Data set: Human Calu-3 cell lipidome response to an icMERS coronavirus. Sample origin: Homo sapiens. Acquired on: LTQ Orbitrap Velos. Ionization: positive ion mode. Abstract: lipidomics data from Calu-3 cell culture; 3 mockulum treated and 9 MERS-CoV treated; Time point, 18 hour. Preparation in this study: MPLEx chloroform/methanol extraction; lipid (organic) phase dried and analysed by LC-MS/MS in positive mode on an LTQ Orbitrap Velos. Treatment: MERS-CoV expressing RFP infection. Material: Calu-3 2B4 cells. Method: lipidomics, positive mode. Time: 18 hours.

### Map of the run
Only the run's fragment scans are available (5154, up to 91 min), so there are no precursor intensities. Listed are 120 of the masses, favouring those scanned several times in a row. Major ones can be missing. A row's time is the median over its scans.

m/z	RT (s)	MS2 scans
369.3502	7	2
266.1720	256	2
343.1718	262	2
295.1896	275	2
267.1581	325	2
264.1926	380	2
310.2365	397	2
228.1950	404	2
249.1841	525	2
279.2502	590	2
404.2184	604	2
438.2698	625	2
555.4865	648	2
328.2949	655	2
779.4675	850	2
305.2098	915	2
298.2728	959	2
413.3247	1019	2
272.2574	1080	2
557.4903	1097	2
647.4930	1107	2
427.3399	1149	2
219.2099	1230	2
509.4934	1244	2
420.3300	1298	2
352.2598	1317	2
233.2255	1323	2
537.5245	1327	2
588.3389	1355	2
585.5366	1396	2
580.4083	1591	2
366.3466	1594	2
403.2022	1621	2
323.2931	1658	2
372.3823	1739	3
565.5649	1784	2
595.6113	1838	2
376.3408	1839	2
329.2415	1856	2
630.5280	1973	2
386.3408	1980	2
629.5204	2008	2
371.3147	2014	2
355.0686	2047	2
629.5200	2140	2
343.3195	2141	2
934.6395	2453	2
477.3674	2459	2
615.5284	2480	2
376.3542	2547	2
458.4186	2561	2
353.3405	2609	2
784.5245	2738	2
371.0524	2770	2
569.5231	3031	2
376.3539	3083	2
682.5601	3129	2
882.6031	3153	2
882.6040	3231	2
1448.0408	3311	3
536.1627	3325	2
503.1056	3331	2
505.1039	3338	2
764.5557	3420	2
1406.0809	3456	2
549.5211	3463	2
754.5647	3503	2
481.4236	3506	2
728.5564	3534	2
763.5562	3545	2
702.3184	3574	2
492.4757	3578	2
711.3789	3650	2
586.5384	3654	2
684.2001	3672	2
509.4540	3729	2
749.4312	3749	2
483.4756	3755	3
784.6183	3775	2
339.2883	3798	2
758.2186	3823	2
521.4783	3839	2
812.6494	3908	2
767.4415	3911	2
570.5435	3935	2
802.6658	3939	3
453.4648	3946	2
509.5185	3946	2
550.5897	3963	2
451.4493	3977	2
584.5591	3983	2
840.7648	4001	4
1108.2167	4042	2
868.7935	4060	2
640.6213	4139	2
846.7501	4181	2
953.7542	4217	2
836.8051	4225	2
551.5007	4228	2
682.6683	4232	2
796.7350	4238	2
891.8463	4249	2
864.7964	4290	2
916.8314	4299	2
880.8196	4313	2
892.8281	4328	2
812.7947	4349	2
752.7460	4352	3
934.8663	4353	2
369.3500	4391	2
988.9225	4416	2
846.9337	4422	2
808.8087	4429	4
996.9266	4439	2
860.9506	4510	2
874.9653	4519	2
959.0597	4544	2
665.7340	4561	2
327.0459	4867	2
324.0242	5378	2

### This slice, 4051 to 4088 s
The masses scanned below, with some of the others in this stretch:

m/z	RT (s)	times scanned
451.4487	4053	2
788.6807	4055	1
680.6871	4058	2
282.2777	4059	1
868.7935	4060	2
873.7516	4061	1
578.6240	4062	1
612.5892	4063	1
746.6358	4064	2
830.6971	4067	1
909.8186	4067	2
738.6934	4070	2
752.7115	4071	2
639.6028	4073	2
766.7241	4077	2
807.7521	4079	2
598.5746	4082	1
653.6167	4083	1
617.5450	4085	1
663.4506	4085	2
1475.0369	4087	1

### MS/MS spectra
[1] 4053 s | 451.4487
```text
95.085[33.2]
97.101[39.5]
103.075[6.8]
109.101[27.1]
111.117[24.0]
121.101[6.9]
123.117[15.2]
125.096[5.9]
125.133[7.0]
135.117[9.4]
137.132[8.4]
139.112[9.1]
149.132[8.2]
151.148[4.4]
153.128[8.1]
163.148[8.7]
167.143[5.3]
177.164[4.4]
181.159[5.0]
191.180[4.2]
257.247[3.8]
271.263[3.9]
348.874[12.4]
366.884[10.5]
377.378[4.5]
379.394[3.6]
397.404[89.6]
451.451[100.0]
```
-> Fragments with one fitting formula: 123.117 C9H15+, 111.117 C8H15+, 109.101 C8H13+, 97.101 C7H13+, 95.085 C7H11+. Candidate ion formulas, none certain: C30H59O2+ 0.81.

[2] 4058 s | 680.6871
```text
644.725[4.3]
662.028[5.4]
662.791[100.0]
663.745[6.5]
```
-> Composition C44H90NO3+; not identified further. This scan alone may not settle the call.

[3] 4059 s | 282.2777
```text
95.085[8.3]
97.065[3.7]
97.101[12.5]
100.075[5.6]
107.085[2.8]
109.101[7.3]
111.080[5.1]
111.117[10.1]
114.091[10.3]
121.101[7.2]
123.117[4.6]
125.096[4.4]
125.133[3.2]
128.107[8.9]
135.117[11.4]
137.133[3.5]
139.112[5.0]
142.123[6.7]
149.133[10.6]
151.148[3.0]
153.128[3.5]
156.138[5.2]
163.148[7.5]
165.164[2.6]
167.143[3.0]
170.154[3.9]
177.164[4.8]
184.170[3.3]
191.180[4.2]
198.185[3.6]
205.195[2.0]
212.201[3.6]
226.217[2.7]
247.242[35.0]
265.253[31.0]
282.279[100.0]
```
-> Mass differences fit NH3 to 265.253, H2O + NH3 to 247.242. A weak lead: FA 18:1 amide, C18H35NO, [M+H]+. Confidence 0.61.

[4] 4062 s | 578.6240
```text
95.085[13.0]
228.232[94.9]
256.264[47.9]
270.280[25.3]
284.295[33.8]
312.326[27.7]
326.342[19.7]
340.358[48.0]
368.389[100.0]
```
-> C39H80NO+; most likely C39H79NO as [M+H]+. No structure assigned. This scan alone may not settle the call. Confidence 0.85.
Chance of each structure for C39H79NO [M+H]+: N-octadecylhenicosanamide, CCCCCCCCCCCCCCCCCCCCC(=O)NCCCCCCCCCCCCCCCCCC: 0.12; nonatriacontanamide, CCCCCCCCCCCCCCCCCCCCCCCCCCCCCCCCCCCCCCC(N)=O: 0.07; none of these: 0.81

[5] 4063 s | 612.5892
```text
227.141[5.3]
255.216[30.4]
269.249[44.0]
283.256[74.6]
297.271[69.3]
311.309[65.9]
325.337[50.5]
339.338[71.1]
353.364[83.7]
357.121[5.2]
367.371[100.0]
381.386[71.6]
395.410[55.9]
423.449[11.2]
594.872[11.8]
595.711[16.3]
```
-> Best ion formula, uncertain: C38H78NO4+. Much of the strong signal is not assigned to this ion.

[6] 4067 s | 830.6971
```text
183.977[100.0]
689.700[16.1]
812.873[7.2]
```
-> Best ion formula, uncertain: C48H97NO7P+. This scan alone may not settle the call. Confidence 0.72.

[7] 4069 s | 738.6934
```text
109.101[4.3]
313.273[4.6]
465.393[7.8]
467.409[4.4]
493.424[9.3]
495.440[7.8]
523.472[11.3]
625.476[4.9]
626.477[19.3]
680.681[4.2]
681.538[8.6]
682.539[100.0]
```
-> Best ion formula, uncertain: C46H92NO5+. Much of the strong signal is not assigned to this ion.

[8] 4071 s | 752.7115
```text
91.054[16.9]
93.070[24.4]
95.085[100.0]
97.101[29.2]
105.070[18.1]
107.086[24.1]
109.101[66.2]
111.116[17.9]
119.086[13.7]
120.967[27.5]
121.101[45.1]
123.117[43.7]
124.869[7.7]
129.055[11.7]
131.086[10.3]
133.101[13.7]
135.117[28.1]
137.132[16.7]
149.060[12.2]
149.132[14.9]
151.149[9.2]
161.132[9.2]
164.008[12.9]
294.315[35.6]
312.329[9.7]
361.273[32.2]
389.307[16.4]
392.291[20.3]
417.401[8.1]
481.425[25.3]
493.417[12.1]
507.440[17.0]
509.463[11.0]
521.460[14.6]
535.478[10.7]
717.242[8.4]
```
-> Best ion formula, uncertain: C47H94NO5+. This scan alone may not settle the call. Confidence 0.72.

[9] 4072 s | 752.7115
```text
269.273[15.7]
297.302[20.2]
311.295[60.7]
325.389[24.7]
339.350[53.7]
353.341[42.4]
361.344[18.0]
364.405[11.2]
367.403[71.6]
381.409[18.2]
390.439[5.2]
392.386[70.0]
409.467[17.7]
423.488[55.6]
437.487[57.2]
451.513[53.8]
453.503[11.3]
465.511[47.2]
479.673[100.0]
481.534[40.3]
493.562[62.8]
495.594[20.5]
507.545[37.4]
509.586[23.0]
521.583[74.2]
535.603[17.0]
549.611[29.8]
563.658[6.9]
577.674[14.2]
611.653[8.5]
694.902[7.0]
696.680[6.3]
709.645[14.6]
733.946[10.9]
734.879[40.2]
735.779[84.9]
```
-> Best ion formula, uncertain: C47H94NO5+.

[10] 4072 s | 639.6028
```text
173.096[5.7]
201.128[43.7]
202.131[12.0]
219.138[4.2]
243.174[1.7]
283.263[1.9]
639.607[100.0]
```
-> Candidate ion formulas, none certain: C39H79N2O4+ 0.40; C44H79O2+ 0.17.

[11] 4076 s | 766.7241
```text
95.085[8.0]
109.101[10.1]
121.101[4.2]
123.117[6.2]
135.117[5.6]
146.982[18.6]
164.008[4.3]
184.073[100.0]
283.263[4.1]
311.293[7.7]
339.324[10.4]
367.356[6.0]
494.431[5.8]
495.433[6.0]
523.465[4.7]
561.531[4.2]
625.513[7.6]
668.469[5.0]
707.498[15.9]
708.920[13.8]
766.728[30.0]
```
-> Fragments with one fitting formula: 135.117 C10H15+, 123.117 C9H15+, 109.101 C8H13+, 95.085 C7H11+.

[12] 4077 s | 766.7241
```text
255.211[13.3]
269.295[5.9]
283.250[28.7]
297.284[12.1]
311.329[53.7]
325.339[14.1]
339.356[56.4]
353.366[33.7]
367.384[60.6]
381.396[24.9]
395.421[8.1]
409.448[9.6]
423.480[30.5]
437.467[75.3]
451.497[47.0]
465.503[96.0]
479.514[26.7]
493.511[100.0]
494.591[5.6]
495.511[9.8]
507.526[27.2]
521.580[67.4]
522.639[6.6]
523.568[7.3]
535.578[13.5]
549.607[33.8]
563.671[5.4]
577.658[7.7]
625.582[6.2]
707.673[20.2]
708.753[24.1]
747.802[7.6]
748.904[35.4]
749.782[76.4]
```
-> Best ion formula, uncertain: C48H96NO5+.

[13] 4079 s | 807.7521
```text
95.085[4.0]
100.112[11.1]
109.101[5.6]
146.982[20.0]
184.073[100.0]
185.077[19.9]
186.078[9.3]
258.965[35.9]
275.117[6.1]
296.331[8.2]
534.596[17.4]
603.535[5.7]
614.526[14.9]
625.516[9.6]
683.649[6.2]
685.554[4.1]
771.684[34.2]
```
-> Fragments with one fitting formula: 109.101 C8H13+, 100.112 C6H14N+.

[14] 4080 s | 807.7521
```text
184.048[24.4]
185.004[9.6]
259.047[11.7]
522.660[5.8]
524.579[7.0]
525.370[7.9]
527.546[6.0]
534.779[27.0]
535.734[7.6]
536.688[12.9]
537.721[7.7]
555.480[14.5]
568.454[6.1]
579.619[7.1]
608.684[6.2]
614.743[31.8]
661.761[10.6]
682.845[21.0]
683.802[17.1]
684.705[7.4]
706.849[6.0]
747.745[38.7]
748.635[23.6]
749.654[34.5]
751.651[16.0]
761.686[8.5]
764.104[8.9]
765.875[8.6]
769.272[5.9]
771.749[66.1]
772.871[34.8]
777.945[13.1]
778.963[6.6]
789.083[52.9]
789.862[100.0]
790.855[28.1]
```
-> Best ion formula, uncertain: C50H99N2O5+. This ion alone may not settle the call.

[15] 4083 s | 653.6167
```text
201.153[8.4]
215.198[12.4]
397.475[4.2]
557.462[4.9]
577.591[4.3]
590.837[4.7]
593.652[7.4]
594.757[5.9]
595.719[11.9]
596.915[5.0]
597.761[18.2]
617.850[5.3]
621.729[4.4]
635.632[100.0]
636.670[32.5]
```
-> Reads as inorganic or metal-containing ion. Confidence 0.65.

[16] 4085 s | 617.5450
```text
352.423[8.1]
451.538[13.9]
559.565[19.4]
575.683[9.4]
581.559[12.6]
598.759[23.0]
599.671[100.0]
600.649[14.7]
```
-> Best ion formula, uncertain: C38H74NaO4+. This ion alone may not settle the call.

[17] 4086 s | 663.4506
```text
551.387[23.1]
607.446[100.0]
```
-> Composition C42H64O4P+; not identified further. This scan alone may not settle the call. Much of the strong signal is not assigned to this ion.

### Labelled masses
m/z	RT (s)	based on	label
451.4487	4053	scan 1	not assigned
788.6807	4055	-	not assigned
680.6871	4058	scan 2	probably C44H90NO3+
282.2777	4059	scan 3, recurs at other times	tentatively FA 18:1 amide, C18H35NO [M+H]+, usually a lab contaminant (perhaps background, or a peak's tail)
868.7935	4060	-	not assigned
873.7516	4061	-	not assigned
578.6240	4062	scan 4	probably C39H79NO [M+H]+
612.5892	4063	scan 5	tentatively C38H78NO4+ (the spectrum may be mixed)
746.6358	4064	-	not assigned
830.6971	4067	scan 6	tentatively C48H97NO7P+
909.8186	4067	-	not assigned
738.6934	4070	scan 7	tentatively C46H92NO5+ (the spectrum may be mixed)
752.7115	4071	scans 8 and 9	tentatively C47H94NO5+
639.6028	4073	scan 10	not assigned
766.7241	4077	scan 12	tentatively C48H96NO5+
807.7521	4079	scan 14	tentatively C50H99N2O5+
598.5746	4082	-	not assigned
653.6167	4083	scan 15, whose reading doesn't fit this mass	not assigned
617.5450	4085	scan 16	tentatively C38H74NaO4+
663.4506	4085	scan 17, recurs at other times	probably C42H64O4P+ (the spectrum may be mixed) (perhaps background, or a peak's tail)
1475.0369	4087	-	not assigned